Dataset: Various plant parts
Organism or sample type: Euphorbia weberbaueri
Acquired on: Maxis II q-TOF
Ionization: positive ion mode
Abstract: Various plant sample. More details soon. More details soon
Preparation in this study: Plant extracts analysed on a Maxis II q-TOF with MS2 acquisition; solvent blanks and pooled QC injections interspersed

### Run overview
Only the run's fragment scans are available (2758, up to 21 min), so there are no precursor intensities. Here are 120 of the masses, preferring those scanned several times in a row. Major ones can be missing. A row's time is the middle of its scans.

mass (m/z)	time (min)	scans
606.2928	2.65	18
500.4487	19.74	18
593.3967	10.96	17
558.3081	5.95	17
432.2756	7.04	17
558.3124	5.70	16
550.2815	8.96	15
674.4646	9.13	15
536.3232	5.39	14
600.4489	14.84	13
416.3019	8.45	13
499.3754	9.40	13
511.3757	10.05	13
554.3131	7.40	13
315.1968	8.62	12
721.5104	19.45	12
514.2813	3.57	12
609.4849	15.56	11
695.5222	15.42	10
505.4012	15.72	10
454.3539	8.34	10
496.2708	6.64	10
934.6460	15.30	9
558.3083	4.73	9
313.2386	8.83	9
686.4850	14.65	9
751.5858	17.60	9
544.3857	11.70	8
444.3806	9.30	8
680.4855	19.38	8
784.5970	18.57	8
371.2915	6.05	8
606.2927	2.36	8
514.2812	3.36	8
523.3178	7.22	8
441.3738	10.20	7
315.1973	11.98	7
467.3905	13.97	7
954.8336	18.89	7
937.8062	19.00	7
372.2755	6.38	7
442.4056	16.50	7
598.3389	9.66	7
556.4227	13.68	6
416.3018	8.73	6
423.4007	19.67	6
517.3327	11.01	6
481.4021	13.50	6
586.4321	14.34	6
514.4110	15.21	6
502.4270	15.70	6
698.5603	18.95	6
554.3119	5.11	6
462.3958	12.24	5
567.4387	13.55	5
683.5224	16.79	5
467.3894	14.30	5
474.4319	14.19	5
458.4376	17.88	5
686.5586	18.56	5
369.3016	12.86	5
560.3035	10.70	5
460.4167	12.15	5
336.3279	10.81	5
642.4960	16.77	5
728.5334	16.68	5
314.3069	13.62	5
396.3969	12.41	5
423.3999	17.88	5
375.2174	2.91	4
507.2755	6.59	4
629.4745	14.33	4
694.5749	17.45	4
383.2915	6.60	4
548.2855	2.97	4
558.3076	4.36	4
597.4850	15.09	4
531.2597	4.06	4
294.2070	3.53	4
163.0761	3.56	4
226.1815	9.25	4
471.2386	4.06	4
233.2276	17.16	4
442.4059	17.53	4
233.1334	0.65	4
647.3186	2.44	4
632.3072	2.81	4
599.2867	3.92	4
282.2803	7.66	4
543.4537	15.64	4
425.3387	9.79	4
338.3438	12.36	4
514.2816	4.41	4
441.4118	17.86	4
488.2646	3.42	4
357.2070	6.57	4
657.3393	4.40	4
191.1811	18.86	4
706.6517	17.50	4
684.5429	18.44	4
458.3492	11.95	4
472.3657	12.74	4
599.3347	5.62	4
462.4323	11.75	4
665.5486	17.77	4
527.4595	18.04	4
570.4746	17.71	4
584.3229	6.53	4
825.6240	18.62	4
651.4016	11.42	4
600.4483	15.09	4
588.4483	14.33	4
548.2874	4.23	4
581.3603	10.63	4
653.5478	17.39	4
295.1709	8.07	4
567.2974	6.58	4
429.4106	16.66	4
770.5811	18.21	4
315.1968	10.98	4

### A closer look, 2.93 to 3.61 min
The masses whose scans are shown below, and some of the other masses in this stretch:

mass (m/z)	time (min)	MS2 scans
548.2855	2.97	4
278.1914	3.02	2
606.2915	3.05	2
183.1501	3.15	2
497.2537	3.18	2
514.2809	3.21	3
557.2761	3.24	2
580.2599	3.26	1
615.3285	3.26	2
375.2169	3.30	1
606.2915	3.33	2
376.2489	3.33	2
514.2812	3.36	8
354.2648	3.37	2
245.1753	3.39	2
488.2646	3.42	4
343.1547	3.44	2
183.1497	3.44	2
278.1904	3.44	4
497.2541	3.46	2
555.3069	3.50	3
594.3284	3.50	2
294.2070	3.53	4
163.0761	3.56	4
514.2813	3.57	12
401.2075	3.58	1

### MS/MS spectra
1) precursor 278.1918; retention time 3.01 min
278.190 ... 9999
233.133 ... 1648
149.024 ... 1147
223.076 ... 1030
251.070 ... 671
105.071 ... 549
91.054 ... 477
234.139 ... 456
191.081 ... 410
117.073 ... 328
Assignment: Composition C20H24N+; not identified further.

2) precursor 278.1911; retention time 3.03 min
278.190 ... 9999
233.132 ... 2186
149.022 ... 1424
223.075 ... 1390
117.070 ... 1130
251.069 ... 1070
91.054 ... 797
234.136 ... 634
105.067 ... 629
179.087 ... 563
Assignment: Composition C20H24N+; not identified further.

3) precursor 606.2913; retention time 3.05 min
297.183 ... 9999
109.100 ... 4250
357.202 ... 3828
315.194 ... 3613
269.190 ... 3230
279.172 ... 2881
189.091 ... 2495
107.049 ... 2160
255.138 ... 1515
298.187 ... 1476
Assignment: Formula candidates: C31H44NO11+, score 0.20.

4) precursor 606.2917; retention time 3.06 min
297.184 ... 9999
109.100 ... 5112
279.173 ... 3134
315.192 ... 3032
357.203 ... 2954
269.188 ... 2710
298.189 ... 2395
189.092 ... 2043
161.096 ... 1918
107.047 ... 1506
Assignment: Formula candidates: C31H44NO11+, score 0.16.

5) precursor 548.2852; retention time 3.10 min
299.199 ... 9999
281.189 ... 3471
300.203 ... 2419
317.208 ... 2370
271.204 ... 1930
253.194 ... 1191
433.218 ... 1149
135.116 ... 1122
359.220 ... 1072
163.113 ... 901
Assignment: C29H42NO9+; most likely C29H38O9 as [M+NH4]+. No structure assigned.

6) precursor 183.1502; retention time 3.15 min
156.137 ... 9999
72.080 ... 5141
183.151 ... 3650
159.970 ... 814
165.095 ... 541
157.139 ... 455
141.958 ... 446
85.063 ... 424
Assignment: C10H19N2O+; most likely C10H18N2O as [M+H]+. No structure assigned. A better scan would help confirm this.
Chance of each structure:
  N-(1-cyano-2-methylpropyl)-3-methylbutanamide, CC(C)CC(=O)NC(C#N)C(C)C as [M+H]+, p=7%
  Valrocemide, CCCC(CCC)C(=O)NCC(N)=O as [M+H-H2O]+, p=4%
  N-(1-cyano-2-methylpropyl)-2,2-dimethylpropanamide, CC(C)C(C#N)NC(=O)C(C)(C)C as [M+H]+, p=3%
  something else, p=86%

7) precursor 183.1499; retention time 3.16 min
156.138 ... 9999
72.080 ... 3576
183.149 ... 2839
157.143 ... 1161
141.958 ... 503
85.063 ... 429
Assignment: C10H19N2O+; most likely C10H18N2O as [M+H]+. No structure assigned. A better scan would help confirm this.
Chance of each structure:
  N-(1-cyano-2-methylpropyl)-3-methylbutanamide, CC(C)CC(=O)NC(C#N)C(C)C as [M+H]+, p=7%
  Valrocemide, CCCC(CCC)C(=O)NCC(N)=O as [M+H-H2O]+, p=4%
  N-(1-cyano-2-methylpropyl)-2,2-dimethylpropanamide, CC(C)C(C#N)NC(=O)C(C)(C)C as [M+H]+, p=3%
  something else, p=86%

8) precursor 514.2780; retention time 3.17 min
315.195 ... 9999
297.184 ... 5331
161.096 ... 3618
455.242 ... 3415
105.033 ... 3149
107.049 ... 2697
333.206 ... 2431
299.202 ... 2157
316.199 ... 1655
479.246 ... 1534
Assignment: C29H40NO7+; most likely C29H36O7 as [M+NH4]+. No structure assigned.

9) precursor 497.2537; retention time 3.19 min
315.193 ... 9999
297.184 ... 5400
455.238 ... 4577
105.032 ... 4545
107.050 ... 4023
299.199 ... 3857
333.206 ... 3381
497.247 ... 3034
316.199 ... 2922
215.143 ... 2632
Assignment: Comes out with scan 8, and together they fit one molecule, C29H36O7, as [M+NH4]+ there and [M+H]+ here. So this ion is probably C29H37O7+.

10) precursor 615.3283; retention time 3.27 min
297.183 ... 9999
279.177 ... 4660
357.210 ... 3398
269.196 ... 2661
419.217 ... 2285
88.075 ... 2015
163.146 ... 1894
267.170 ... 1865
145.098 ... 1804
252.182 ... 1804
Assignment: Composition C33H47N2O9+; not identified further. This ion alone may not settle the call.

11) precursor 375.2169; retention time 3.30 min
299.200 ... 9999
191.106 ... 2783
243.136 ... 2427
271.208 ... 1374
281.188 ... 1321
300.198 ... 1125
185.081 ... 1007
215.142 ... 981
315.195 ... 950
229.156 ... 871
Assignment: C22H31O5+; most likely C22H30O5 as [M+H]+. No structure assigned.

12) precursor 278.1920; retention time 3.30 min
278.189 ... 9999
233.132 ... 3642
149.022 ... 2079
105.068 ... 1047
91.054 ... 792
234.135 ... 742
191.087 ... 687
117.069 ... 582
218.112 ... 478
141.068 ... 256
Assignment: Composition C20H24N+; not identified further. A better scan would help confirm this.

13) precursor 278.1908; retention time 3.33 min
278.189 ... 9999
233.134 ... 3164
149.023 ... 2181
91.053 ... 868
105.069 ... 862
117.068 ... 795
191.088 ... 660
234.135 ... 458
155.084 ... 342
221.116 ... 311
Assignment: Composition C20H24N+; not identified further. A better scan would help confirm this.

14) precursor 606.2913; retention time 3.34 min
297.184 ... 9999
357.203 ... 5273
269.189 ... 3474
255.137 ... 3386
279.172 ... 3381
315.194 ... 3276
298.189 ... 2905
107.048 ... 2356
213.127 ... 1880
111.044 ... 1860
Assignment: Formula candidates: C31H44NO11+, score 0.16.

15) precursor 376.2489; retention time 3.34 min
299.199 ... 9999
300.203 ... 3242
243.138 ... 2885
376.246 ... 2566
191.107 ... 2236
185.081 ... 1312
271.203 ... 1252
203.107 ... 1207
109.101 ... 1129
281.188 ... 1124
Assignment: C22H34NO4+; most likely C22H30O4 as [M+NH4]+. No structure assigned. Likely class: Prenol lipids.

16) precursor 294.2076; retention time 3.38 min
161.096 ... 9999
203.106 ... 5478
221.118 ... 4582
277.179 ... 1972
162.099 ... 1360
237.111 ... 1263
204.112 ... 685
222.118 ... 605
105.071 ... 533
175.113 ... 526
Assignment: Composition C17H28NO3+; not identified further.

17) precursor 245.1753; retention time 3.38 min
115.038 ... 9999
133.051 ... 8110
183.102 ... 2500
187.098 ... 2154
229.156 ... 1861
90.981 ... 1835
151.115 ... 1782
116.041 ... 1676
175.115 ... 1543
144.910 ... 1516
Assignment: C13H25O4+; most likely C13H24O4 as [M+H]+. No structure assigned. A better scan would help confirm this.

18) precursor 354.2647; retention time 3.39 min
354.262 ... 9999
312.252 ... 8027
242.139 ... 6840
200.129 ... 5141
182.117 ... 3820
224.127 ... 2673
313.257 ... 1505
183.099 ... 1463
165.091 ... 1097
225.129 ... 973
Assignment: Composition C20H36NO4+; not identified further.

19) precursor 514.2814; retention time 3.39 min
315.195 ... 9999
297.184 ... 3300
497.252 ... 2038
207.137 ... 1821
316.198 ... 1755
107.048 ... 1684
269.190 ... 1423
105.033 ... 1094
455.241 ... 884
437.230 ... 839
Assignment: C29H40NO7+; most likely C29H36O7 as [M+NH4]+. No structure assigned.

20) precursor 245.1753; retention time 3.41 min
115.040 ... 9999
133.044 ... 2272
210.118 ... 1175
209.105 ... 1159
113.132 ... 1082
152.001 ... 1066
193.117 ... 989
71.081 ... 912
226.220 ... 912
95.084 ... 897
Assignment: C13H25O4+; most likely C13H24O4 as [M+H]+. No structure assigned. A better scan would help confirm this.

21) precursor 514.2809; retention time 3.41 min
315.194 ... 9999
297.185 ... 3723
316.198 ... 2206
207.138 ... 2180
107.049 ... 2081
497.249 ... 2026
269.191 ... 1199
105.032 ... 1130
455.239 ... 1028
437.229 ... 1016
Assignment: C29H40NO7+; most likely C29H36O7 as [M+NH4]+. No structure assigned.

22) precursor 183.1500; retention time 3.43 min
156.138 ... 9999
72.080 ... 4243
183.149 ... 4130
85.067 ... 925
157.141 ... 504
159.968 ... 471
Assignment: C10H19N2O+; most likely C10H18N2O as [M+H]+. No structure assigned. A better scan would help confirm this.
Chance of each structure:
  N-(1-cyano-2-methylpropyl)-3-methylbutanamide, CC(C)CC(=O)NC(C#N)C(C)C as [M+H]+, p=7%
  Valrocemide, CCCC(CCC)C(=O)NCC(N)=O as [M+H-H2O]+, p=4%
  N-(1-cyano-2-methylpropyl)-2,2-dimethylpropanamide, CC(C)C(C#N)NC(=O)C(C)(C)C as [M+H]+, p=3%
  something else, p=86%

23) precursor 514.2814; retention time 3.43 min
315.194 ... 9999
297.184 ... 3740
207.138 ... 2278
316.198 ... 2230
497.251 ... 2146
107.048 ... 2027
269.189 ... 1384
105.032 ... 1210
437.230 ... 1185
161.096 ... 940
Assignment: C29H40NO7+; most likely C29H36O7 as [M+NH4]+. No structure assigned.

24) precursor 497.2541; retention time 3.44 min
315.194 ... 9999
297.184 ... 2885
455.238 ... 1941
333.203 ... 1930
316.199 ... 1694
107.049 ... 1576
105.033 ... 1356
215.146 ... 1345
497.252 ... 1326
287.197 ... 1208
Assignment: Composition C29H37O7+; not identified further.

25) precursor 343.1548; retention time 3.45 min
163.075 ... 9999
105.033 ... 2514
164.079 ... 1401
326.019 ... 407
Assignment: Tentatively Di(propylene glycol) dibenzoate, CC(COCC(C)OC(=O)c1ccccc1)OC(=O)c1ccccc1 (C20H22O5, [M+H]+). Likely class: Benzene and substituted derivatives.
Chance of each structure for C20H22O5 [M+H]+:
  Di(propylene glycol) dibenzoate, CC(COCC(C)OC(=O)c1ccccc1)OC(=O)c1ccccc1, p=60%
  2-(2-benzoyloxypropoxy)propyl benzoate, CC(COC(=O)c1ccccc1)OCC(C)OC(=O)c1ccccc1, p=11%
  3-(3-benzoyloxypropoxy)propyl benzoate, O=C(OCCCOCCCOC(=O)c1ccccc1)c1ccccc1, p=10%
  2-(1-benzoyloxypropan-2-yloxy)propyl benzoate, CC(COC(=O)c1ccccc1)OC(C)COC(=O)c1ccccc1, p=9%
  something else, p=10%

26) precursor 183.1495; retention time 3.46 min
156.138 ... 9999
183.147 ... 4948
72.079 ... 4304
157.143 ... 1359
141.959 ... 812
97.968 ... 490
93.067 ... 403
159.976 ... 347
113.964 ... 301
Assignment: C10H19N2O+; most likely C10H18N2O as [M+H]+. No structure assigned. A better scan would help confirm this.
Chance of each structure:
  N-(1-cyano-2-methylpropyl)-3-methylbutanamide, CC(C)CC(=O)NC(C#N)C(C)C as [M+H]+, p=7%
  Valrocemide, CCCC(CCC)C(=O)NCC(N)=O as [M+H-H2O]+, p=4%
  N-(1-cyano-2-methylpropyl)-2,2-dimethylpropanamide, CC(C)C(C#N)NC(=O)C(C)(C)C as [M+H]+, p=3%
  something else, p=86%

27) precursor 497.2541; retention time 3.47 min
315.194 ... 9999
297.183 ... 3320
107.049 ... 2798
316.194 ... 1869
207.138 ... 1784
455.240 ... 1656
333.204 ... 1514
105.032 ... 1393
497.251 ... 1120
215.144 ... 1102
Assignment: Composition C29H37O7+; not identified further.

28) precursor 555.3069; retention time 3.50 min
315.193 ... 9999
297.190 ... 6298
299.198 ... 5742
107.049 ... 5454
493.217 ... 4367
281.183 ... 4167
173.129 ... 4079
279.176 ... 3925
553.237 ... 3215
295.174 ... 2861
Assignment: Composition C31H43N2O7+; not identified further. This ion alone may not settle the call.

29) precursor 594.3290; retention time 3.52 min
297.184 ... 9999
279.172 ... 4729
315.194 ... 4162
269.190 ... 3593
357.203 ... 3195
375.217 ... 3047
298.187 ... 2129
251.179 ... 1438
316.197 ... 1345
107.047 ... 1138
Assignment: C31H48NO10+; most likely C31H44O10 as [M+NH4]+. No structure assigned.

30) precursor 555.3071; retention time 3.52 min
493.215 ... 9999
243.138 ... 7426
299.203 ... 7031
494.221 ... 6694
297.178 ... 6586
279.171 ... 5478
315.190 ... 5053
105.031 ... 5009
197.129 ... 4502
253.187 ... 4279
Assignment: Composition C31H43N2O7+; not identified further. This ion alone may not settle the call.

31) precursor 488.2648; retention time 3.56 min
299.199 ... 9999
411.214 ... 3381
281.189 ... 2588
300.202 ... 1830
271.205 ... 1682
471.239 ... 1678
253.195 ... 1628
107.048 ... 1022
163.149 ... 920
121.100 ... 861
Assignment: C27H38NO7+; most likely C27H34O7 as [M+NH4]+. No structure assigned. Likely class: Prenol lipids.

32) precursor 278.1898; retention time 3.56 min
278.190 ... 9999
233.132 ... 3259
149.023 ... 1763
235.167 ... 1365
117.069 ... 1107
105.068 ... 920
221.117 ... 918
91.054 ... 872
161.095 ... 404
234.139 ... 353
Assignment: Composition C20H24N+; not identified further. A better scan would help confirm this.

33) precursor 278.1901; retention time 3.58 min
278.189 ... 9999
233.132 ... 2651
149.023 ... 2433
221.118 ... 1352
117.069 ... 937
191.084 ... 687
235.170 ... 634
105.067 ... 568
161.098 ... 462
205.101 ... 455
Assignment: Composition C20H24N+; not identified further. A better scan would help confirm this.

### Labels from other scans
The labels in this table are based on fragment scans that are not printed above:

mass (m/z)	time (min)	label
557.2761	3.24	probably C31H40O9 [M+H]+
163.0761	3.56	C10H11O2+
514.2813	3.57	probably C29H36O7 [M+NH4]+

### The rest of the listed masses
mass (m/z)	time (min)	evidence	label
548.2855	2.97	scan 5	probably C29H38O9 [M+NH4]+
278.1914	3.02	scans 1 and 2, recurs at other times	probably C20H24N+ (perhaps background, or a peak's tail)
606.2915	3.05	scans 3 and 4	unknown
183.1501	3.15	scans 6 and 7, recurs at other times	probably C10H18N2O [M+H]+ (perhaps background, or a peak's tail)
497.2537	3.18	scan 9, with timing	probably [M+H]+ of the molecule that gives 514.2809 (C29H36O7)
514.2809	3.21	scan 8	probably C29H36O7 [M+NH4]+
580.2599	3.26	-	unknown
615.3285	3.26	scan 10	probably C33H47N2O9+
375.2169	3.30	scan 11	probably C22H30O5 [M+H]+
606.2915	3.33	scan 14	unknown
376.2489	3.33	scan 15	probably C22H30O4 [M+NH4]+
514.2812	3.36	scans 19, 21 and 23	probably C29H36O7 [M+NH4]+
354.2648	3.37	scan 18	C20H36NO4+
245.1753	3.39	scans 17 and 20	probably C13H24O4 [M+H]+
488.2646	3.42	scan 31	probably C27H34O7 [M+NH4]+
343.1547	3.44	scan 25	tentatively Di(propylene glycol) dibenzoate, C20H22O5 [M+H]+, usually a lab contaminant
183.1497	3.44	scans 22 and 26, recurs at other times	probably C10H18N2O [M+H]+ (perhaps background, or a peak's tail)
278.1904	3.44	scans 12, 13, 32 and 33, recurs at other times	probably C20H24N+ (perhaps background, or a peak's tail)
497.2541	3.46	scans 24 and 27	C29H37O7+
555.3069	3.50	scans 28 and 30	probably C31H43N2O7+
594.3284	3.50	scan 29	probably C31H44O10 [M+NH4]+
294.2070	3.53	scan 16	C17H28NO3+
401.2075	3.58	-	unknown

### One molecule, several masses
- At 3.21 min, 2 masses probably come from one molecule, C29H36O7: 514.2809 [M+NH4]+ and 497.2537 [M+H]+.